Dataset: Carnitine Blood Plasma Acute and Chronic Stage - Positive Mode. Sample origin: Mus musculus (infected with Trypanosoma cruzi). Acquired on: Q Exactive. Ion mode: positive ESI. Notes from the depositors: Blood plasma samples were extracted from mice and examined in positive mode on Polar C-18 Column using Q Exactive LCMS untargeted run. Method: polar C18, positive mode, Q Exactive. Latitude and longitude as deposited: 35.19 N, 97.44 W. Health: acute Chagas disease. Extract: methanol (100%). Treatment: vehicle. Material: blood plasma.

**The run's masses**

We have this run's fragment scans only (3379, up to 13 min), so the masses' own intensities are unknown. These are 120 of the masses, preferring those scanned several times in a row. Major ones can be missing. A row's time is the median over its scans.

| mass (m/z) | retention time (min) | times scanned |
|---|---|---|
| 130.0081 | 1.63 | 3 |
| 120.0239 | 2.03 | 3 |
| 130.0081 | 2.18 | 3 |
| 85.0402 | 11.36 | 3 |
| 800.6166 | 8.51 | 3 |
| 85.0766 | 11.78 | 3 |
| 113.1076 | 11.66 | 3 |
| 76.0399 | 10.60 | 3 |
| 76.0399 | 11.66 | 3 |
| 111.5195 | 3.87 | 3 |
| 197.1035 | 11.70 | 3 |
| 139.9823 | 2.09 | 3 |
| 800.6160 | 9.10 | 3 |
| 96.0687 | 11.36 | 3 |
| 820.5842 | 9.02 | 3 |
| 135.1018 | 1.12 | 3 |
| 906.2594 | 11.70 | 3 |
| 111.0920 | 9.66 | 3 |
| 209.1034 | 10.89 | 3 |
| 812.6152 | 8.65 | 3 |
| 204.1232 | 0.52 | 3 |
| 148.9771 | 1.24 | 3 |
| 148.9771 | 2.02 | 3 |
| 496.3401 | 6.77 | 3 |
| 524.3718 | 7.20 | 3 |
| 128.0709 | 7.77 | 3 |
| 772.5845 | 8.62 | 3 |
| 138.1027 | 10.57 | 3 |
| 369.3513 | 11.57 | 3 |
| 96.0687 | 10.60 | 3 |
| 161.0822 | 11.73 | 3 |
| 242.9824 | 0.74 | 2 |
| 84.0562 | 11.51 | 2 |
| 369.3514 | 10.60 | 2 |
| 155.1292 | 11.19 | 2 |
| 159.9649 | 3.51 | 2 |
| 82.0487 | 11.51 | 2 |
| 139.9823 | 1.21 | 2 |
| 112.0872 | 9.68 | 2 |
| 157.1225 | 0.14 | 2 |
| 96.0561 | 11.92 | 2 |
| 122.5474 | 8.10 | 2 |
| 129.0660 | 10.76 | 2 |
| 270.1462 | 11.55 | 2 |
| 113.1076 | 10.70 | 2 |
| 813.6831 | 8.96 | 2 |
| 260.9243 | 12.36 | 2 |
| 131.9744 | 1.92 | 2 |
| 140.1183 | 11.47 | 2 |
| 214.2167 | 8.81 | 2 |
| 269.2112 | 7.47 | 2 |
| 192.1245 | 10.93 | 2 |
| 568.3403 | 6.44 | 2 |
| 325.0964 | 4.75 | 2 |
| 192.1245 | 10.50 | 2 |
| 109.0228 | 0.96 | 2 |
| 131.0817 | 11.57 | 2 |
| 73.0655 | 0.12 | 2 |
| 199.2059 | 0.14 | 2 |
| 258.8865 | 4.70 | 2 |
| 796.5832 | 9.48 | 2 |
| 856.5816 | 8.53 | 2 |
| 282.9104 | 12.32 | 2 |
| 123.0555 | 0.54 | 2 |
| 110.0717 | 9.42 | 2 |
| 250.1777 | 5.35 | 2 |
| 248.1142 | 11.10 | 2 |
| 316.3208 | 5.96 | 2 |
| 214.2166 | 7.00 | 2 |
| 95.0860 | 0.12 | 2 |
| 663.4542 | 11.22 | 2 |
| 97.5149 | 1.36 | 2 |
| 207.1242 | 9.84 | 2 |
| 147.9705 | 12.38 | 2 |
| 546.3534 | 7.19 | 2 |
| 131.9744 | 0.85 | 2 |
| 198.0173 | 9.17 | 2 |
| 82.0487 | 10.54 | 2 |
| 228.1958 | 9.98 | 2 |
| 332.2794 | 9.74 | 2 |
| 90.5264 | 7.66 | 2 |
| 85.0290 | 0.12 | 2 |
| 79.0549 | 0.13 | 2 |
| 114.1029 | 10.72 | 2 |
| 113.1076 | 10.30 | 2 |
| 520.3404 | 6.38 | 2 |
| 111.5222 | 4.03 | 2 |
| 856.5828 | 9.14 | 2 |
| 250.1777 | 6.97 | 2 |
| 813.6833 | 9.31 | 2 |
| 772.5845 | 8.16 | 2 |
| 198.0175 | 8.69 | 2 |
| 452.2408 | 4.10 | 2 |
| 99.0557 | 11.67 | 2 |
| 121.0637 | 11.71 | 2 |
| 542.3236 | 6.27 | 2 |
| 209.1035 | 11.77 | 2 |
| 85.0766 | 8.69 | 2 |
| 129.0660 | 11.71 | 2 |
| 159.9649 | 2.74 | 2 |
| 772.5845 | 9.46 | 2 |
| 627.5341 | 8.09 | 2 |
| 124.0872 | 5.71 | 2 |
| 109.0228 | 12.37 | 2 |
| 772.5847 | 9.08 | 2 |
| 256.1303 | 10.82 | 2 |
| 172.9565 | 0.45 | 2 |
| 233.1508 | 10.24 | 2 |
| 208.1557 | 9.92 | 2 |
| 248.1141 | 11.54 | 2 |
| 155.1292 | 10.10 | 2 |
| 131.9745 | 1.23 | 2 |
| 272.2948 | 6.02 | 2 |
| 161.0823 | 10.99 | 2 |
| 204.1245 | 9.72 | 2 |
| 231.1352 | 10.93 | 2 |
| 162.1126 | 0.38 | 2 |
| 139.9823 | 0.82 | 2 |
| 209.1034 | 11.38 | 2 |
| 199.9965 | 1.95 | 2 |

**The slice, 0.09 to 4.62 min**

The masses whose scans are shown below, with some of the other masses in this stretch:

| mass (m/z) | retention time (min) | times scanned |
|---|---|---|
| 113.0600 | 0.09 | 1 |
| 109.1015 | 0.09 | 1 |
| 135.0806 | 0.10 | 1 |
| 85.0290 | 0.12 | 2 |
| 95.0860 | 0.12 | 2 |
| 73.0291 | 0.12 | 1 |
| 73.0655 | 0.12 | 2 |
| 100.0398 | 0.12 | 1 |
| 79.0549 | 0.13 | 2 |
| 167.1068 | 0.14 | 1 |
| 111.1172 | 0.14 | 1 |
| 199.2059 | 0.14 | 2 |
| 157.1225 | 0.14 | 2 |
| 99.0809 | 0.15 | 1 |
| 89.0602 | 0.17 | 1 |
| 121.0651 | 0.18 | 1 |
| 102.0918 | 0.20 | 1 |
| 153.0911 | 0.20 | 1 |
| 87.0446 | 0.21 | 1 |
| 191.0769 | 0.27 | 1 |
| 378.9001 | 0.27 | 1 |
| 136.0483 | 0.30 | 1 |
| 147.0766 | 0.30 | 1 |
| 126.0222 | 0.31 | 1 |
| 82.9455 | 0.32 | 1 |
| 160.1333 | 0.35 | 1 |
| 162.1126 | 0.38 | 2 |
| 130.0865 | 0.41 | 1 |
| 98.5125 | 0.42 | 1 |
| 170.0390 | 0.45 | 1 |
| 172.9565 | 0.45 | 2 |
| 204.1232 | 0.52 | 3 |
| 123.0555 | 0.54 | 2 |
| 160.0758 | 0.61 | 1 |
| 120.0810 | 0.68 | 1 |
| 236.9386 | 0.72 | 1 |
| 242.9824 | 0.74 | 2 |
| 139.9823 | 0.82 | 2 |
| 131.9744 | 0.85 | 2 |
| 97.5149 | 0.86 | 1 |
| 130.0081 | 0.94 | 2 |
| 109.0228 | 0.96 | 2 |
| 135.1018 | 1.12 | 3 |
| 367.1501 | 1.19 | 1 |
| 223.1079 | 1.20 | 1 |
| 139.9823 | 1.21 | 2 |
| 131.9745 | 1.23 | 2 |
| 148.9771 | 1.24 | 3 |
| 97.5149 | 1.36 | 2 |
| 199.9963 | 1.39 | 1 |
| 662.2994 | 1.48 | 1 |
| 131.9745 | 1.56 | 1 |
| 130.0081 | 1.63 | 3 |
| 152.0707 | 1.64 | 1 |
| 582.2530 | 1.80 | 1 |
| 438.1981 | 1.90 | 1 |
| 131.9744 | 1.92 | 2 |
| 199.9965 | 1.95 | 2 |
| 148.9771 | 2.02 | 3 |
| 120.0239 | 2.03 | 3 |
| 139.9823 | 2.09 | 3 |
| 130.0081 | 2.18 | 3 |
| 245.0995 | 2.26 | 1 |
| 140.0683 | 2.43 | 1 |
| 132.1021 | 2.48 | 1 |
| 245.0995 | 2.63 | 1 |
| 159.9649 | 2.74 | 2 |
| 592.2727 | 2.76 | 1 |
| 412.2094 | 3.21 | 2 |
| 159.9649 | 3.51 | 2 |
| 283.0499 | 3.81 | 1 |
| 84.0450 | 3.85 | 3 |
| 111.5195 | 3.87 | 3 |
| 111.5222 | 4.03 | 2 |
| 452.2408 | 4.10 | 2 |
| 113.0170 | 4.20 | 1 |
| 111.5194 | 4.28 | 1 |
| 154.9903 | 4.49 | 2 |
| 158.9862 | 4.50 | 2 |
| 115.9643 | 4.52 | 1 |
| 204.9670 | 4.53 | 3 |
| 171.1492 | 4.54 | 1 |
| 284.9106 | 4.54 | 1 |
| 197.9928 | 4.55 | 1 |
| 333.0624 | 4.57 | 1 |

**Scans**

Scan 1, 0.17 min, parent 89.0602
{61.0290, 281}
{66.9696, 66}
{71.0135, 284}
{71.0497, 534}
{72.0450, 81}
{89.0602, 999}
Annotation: Composition C4H9O2+; not identified further. Possibly formed in the source. Estimated probability 0.93.
Peak assignments:
  89.0602 = precursor
  71.0497 = C4H7O+ (H2O lost)
  61.0290 = C2H5O2+ (C2H4 lost)

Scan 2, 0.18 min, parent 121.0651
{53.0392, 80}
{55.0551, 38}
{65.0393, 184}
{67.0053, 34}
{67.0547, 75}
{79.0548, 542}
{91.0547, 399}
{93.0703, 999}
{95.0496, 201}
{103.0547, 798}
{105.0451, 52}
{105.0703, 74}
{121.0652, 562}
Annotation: Composition C8H9O+; not identified further. Estimated probability 1.00. Likely class: Benzene and substituted derivatives.
Peak assignments:
  121.0652 = precursor
  103.0547 = C8H7+ (H2O lost)
  95.0496 = C6H7O+ (C2H2 lost)
  93.0703 = C7H9+ (CO lost)
  91.0547 = C7H7+ (CH2O lost)
  79.0548 = C6H7+ (C2H2O lost)
  67.0547 = C5H7+ (C3H2O lost)
  65.0393 = C5H5+ (C3H4O lost)
  53.0392 = C4H5+ (C4H4O lost)

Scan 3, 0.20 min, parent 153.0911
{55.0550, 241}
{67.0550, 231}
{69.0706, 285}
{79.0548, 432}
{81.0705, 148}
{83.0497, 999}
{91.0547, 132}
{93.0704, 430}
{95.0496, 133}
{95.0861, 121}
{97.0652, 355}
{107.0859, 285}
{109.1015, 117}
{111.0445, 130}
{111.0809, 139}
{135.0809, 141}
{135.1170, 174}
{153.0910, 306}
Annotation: Composition C9H13O2+; not identified further. Estimated probability 1.00.
Peak assignments:
  153.0910 = precursor
  135.0809 = C9H11O+ (H2O lost)
  111.0809 = C7H11O+ (C2H2O lost)
  111.0445 = C6H7O2+ (C3H6 lost)
  109.1015 = C8H13+ (CO2 lost)
  107.0859 = C8H11+ (CH2O2 lost)
  97.0652 = C6H9O+ (C3H4O lost)
  95.0861 = C7H11+ (C2H2O2 lost)
  95.0496 = C6H7O+ (C3H6O lost)
  93.0704 = C7H9+ (C2H4O2 lost)
  91.0547 = C7H7+ (C2H6O2 lost)
  83.0497 = C5H7O+ (C4H6O lost)
  81.0705 = C6H9+ (C3H4O2 lost)
  79.0548 = C6H7+ (C3H6O2 lost)
  69.0706 = C5H9+ (C4H4O2 lost)
  67.0550 = C5H7+ (C4H6O2 lost)
  55.0550 = C4H7+ (C5H6O2 lost)

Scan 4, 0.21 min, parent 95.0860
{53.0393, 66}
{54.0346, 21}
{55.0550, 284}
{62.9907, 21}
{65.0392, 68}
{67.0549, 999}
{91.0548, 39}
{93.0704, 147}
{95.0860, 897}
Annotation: Composition C7H11+; not identified further. Estimated probability 1.00.
Structure candidates for C7H12O [M+H-H2O]+, most likely first:
  13% 2E,4Z-Heptadien-1-ol, CCC=CC=CCO
  87% other
Peak assignments:
  95.0860 = precursor
  67.0549 = C5H7+ (C2H4 lost)
  65.0392 = C5H5+ (C2H6 lost)
  55.0550 = C4H7+ (C3H4 lost)
  53.0393 = C4H5+ (C3H6 lost)

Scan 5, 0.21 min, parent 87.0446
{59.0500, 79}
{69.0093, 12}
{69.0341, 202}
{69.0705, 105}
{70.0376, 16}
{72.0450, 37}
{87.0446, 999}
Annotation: Ion C4H7O2+, likely [M+H]+ of C4H6O2; structure open. Estimated probability 0.96.
Structure candidates for C4H6O2 [M+H]+, most likely first:
  6% gamma-Butyrolactone, O=C1CCCO1
  3% Cyclopropane carboxylic acid, O=C(O)C1CC1
  3% CC(=O)C(C)=O
  88% other
Peak assignments:
  87.0446 = precursor
  69.0341 = C4H5O+ (H2O lost)
  59.0500 = C3H7O+ (CO lost)

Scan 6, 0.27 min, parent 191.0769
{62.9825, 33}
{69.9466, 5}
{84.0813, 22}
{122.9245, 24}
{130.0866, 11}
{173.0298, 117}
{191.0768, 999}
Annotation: Unassigned.

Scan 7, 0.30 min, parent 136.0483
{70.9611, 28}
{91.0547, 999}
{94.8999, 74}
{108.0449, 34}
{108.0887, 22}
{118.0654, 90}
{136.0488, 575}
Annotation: Unknown.

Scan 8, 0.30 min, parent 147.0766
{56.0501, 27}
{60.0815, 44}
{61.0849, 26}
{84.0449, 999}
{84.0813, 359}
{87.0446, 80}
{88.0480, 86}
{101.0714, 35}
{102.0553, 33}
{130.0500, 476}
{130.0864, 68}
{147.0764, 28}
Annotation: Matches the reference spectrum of Glutamine. Formula C5H10N2O3, ion [M+H]+, structure N=C(O)CCC(N)C(=O)O.
Peak assignments:
  147.0764 = precursor
  130.0500 = C5H8NO3+ (NH3 lost)
  102.0553 = C4H8NO2+ (CH3NO lost)
  101.0714 = C4H9N2O+ (CH2O2 lost)
  84.0449 = C4H6NO+ (CH5NO2 lost)
  56.0501 = C3H6N+ (C2H5NO3 lost)

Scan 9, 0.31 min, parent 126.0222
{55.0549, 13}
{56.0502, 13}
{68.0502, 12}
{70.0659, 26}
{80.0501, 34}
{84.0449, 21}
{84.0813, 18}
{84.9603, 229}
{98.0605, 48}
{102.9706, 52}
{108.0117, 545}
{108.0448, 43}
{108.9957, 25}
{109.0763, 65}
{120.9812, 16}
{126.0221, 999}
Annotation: Best structure, with high confidence: Taurine, NCCS(=O)(=O)O (C2H7NO3S, [M+H]+). Estimated probability 0.96.
Structure candidates for C2H7NO3S [M+H]+, most likely first:
  96% Taurine, NCCS(=O)(=O)O
  4% other
Peak assignments:
  126.0221 = precursor
  108.9957 = C2H5O3S+ (NH3 lost)
  108.0117 = C2H6NO2S+ (H2O lost)

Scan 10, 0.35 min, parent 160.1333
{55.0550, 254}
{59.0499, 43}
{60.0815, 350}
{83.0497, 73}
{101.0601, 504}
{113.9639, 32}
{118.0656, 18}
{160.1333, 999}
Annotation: Composition C8H18NO2+; not identified further. Estimated probability 1.00.
Peak assignments:
  160.1333 = precursor
  101.0601 = C5H9O2+ (C3H9N lost)
  83.0497 = C5H7O+
  60.0815 = C3H10N+ (C5H8O2 lost)
  59.0499 = C3H7O+ (C5H11NO lost)
  55.0550 = C4H7+ (C4H11NO2 lost)

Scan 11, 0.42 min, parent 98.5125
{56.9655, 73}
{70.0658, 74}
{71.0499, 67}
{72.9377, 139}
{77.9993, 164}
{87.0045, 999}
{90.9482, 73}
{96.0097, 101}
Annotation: No annotation.

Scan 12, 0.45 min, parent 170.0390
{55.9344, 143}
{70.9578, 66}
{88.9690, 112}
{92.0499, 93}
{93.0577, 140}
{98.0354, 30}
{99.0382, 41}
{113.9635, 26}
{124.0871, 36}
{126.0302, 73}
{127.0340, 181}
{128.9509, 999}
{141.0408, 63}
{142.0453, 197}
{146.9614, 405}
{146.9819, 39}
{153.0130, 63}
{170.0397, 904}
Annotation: Probably not a sample metabolite as such: iron adduct ion, FeC7H14O+. Estimated probability 0.81.

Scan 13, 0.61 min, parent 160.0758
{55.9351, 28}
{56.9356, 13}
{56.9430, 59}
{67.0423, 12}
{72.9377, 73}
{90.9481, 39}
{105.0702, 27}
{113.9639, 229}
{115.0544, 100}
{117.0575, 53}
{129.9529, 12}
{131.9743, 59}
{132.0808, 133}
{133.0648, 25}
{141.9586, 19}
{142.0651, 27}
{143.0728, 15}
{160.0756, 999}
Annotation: Composition C10H10NO+; not identified further.

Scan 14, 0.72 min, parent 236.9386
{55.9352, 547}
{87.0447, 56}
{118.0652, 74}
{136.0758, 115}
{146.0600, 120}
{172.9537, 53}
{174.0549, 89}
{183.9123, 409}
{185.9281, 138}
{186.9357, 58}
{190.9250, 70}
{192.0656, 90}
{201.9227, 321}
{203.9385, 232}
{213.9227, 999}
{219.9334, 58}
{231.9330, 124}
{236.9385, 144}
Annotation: Likely inorganic or metal-containing ion. Estimated probability 0.80.

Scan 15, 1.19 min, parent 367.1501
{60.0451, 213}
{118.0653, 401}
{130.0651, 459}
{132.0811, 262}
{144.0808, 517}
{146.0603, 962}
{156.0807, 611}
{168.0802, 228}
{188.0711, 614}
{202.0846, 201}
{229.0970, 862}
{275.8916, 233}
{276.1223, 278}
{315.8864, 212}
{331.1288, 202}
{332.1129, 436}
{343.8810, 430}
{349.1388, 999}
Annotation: [M+H]+ of C17H22N2O7; best candidate, uncertain: 1-beta-D-Glucopyranosyl-L-tryptophan, NC(Cc1cn(C2OC(CO)C(O)C(O)C2O)c2ccccc12)C(=O)O. Estimated probability 0.67.
Structure candidates for C17H22N2O7 [M+H]+, most likely first:
  67% 1-beta-D-Glucopyranosyl-L-tryptophan, NC(Cc1cn(C2OC(CO)C(O)C(O)C2O)c2ccccc12)C(=O)O
  9% Tryptophan 2-C-mannoside, NC(Cc1c(C2OC(CO)C(O)C(O)C2O)[nH]c2ccccc12)C(=O)O
  24% other
Peak assignments:
  349.1388 = C17H21N2O6+ (H2O lost)
  332.1129 = C17H18NO6+ (H2O + NH3 lost)
  331.1288 = C17H19N2O5+ (2 H2O lost)
  229.0970 = C13H13N2O2+ (C4H10O5 lost)
  188.0711 = C11H10NO2+ (C6H13NO5 lost)
  156.0807 = C11H10N+
  146.0603 = C9H8NO+
  144.0808 = C10H10N+
  132.0811 = C9H10N+
  130.0651 = C9H8N+
  118.0653 = C8H8N+
  60.0451 = C2H6NO+

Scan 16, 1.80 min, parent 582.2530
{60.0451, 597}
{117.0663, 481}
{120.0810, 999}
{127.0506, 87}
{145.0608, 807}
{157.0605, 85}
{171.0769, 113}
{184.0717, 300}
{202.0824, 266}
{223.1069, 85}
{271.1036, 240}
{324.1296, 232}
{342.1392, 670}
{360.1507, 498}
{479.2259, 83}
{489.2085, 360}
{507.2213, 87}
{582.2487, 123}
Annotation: Fragments with one fitting formula: 171.0769 C7H11N2O3+, 157.0605 C6H9N2O3+, 145.0608 C5H9N2O3+, 127.0506 C5H7N2O2+, 120.0810 C8H10N+, 117.0663 C4H9N2O2+, 60.0451 C2H6NO+. Possible markers: 120.0810 (phenylalanine immonium).

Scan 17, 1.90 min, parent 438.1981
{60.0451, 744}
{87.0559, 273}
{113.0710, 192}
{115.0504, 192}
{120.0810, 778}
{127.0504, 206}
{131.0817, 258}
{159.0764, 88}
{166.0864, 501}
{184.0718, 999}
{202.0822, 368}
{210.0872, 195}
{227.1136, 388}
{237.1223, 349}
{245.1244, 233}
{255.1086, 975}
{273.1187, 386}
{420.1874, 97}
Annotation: Fragments with one fitting formula: 159.0764 C6H11N2O3+, 131.0817 C5H11N2O2+, 127.0504 C5H7N2O2+, 120.0810 C8H10N+, 115.0504 C4H7N2O2+, 113.0710 C5H9N2O+, 87.0559 C3H7N2O+, 60.0451 C2H6NO+. Possible markers: 120.0810 (phenylalanine immonium). Tentative formulas, best first: C19H28N5O7+ 0.41.

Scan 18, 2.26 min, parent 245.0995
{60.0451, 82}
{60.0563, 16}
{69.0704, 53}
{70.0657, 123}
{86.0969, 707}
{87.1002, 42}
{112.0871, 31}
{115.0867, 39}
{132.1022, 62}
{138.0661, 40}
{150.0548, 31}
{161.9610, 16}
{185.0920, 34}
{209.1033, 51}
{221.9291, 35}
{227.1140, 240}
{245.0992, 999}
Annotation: Fragments with one fitting formula: 138.0661 C6H8N3O+, 115.0867 C5H11N2O+, 86.0969 C5H12N+, 70.0657 C4H8N+, 69.0704 C5H9+. Possible markers: 86.0969 (leucine or isoleucine immonium), 70.0657 (proline immonium).

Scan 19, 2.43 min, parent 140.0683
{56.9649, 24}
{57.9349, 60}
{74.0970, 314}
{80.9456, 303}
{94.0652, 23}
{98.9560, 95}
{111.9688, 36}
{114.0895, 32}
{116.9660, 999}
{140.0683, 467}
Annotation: Likely inorganic or metal-containing ion. Estimated probability 0.80.

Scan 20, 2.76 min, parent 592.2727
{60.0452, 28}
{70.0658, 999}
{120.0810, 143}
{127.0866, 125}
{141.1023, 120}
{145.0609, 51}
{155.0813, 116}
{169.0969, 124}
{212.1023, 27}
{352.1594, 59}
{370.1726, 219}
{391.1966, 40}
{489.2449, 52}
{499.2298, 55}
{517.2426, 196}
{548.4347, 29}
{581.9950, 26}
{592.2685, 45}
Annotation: Losses from the precursor: C2H5NO2 to 517.2426. Fragments with one fitting formula: 145.0609 C5H9N2O3+, 120.0810 C8H10N+, 70.0658 C4H8N+. Possible markers: 70.0658 (proline immonium).

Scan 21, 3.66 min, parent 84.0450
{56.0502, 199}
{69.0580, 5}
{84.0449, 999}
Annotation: Ion C4H6NO+, likely [M+H]+ of C4H5NO; structure open. Estimated probability 0.80.
Peak assignments:
  84.0449 = precursor
  56.0502 = C3H6N+ (CO lost)

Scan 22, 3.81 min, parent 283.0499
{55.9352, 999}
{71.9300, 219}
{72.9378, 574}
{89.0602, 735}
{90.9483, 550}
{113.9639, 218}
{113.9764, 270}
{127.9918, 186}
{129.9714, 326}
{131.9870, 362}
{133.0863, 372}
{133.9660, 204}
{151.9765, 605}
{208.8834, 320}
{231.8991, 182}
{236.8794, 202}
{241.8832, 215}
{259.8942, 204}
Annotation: Likely inorganic or metal-containing ion. Estimated probability 0.80.

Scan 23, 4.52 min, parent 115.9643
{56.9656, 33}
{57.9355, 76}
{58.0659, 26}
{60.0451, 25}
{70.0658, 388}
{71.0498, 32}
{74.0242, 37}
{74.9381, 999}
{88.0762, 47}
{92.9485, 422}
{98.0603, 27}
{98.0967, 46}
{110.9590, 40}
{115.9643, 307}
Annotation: Probably not a sample metabolite as such: nickel adduct ion, NiC2H4NO+. Estimated probability 0.82.

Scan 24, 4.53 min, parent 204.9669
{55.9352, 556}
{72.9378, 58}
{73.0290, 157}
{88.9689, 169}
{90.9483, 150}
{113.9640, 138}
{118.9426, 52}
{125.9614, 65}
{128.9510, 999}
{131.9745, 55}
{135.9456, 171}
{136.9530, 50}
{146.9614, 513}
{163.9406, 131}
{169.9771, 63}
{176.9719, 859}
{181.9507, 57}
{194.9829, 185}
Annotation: Likely inorganic or metal-containing ion. Estimated probability 0.80.

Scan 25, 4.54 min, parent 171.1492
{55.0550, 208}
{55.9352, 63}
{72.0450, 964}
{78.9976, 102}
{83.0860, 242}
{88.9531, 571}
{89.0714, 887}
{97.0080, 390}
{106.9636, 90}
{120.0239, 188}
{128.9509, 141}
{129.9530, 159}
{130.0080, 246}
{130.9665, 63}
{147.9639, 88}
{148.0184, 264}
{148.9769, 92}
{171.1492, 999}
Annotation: [M+H]+ of C9H18N2O; best candidate, uncertain: 3-Cyclohexyl-1,1-dimethylurea, CN(C)C(=O)NC1CCCCC1. Estimated probability 0.51.
Structure candidates for C9H18N2O [M+H]+, most likely first:
  51% 3-Cyclohexyl-1,1-dimethylurea, CN(C)C(=O)NC1CCCCC1
  49% other
Peak assignments:
  171.1492 = precursor
  89.0714 = C3H9N2O+ (C6H10 lost)
  83.0860 = C6H11+ (C3H8N2O lost)
  72.0450 = C3H6NO+ (C6H13N lost)
  55.0550 = C4H7+ (C5H12N2O lost)

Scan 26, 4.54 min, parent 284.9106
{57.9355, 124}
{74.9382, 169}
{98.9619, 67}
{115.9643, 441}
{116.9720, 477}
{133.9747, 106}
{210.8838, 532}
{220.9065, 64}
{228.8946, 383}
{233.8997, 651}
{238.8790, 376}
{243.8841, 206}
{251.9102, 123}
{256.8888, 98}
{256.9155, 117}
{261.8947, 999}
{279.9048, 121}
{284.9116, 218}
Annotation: Likely inorganic or metal-containing ion. Estimated probability 0.80.

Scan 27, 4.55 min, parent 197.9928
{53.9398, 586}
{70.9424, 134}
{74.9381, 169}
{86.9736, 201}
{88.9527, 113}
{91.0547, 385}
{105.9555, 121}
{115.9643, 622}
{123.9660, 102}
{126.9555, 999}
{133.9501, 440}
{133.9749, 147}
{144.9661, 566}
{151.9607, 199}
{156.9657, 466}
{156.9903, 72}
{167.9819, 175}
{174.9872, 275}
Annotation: Likely inorganic or metal-containing ion. Estimated probability 0.80.

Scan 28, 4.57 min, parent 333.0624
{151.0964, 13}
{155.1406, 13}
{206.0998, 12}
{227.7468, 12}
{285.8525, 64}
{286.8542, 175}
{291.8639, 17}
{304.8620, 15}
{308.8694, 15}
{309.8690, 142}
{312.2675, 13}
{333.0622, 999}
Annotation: Likely inorganic or metal-containing ion. Estimated probability 0.80.

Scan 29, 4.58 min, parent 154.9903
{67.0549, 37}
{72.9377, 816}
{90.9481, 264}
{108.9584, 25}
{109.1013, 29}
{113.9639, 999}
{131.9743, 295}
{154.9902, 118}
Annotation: Likely inorganic or metal-containing ion. Estimated probability 0.80.

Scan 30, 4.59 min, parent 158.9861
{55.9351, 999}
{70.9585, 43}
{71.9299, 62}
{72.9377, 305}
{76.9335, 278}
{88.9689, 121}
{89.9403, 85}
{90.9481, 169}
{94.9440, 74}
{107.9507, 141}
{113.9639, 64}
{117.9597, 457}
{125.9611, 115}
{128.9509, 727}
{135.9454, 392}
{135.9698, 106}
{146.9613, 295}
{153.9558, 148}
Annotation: Likely inorganic or metal-containing ion. Estimated probability 0.80.

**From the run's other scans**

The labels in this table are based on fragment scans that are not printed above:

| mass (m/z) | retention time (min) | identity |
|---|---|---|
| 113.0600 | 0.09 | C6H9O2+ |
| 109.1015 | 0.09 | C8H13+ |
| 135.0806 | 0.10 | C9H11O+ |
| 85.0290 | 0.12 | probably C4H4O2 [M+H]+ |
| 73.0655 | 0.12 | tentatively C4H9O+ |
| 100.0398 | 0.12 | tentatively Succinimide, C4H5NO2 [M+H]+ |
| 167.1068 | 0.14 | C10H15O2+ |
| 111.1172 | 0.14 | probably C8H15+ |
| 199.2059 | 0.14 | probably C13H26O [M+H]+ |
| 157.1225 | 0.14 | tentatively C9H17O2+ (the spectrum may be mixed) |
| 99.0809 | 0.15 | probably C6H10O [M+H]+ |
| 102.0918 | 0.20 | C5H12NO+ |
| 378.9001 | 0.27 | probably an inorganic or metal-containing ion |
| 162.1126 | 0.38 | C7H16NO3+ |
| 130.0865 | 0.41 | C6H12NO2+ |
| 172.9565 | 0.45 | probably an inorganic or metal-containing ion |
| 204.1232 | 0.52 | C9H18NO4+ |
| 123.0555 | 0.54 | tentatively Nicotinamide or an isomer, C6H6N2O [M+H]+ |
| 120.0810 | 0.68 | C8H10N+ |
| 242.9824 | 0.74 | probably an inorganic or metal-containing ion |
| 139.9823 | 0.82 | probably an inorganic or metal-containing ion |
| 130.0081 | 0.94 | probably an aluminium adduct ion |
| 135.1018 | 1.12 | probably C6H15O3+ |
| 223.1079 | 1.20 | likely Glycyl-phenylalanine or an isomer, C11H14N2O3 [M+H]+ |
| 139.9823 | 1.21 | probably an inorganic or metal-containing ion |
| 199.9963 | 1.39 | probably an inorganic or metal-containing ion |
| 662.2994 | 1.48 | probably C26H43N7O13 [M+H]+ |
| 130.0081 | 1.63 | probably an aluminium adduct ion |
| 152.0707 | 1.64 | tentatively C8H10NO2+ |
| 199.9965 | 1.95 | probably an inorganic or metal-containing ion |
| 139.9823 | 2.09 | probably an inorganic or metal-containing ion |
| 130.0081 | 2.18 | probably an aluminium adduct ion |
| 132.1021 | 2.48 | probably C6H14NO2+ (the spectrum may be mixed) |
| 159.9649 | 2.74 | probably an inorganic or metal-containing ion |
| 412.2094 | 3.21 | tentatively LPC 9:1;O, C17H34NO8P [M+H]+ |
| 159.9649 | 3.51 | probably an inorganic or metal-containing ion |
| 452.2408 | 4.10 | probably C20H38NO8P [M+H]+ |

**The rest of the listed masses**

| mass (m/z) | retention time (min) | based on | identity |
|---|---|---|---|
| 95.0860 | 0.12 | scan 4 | C7H11+ |
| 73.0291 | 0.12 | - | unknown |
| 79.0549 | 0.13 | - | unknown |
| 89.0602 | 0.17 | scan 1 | probably C4H9O2+ |
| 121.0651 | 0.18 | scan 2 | C8H9O+ |
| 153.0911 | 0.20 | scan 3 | C9H13O2+ |
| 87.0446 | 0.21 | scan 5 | probably C4H6O2 [M+H]+ |
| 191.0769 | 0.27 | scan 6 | unknown |
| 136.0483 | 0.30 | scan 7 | unknown |
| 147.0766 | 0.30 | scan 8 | putatively Glutamine, C5H10N2O3 [M+H]+ |
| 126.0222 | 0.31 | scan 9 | Taurine, C2H7NO3S [M+H]+ |
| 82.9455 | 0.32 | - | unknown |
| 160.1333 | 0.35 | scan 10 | C8H18NO2+ |
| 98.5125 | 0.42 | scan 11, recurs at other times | unknown (perhaps background, or a peak's tail) |
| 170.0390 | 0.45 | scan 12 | probably an iron adduct ion |
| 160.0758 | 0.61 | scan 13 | probably C10H10NO+ |
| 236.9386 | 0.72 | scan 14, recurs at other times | probably an inorganic or metal-containing ion (perhaps background, or a peak's tail) |
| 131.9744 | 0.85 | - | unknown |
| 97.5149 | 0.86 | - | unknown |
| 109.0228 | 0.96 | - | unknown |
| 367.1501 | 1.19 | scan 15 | tentatively 1-beta-D-Glucopyranosyl-L-tryptophan, C17H22N2O7 [M+H]+ |
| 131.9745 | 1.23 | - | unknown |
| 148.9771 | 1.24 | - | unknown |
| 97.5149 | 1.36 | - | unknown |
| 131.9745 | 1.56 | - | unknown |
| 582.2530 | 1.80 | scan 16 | unknown |
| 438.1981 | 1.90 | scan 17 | unknown |
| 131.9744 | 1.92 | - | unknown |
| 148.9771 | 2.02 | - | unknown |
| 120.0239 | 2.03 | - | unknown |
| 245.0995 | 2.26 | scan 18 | unknown |
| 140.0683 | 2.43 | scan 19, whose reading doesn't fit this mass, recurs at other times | unknown (perhaps background, or a peak's tail) |
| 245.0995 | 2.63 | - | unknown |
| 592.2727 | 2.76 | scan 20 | unknown |
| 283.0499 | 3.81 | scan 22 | probably an inorganic or metal-containing ion |
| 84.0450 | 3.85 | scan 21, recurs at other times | probably C4H5NO [M+H]+ (perhaps background, or a peak's tail) |
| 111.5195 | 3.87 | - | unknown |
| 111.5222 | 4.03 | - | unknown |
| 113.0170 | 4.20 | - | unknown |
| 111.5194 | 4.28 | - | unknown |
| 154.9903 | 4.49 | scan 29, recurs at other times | probably an inorganic or metal-containing ion (perhaps background, or a peak's tail) |
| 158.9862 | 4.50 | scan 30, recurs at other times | probably an inorganic or metal-containing ion (perhaps background, or a peak's tail) |
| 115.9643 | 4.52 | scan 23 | probably a nickel adduct ion |
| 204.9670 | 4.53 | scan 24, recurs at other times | probably an inorganic or metal-containing ion (perhaps background, or a peak's tail) |
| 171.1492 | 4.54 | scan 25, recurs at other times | tentatively 3-Cyclohexyl-1,1-dimethylurea, C9H18N2O [M+H]+ (perhaps background, or a peak's tail) |
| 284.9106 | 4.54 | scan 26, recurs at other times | probably an inorganic or metal-containing ion (perhaps background, or a peak's tail) |
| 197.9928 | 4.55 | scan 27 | probably an inorganic or metal-containing ion |
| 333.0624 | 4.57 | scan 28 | probably an inorganic or metal-containing ion |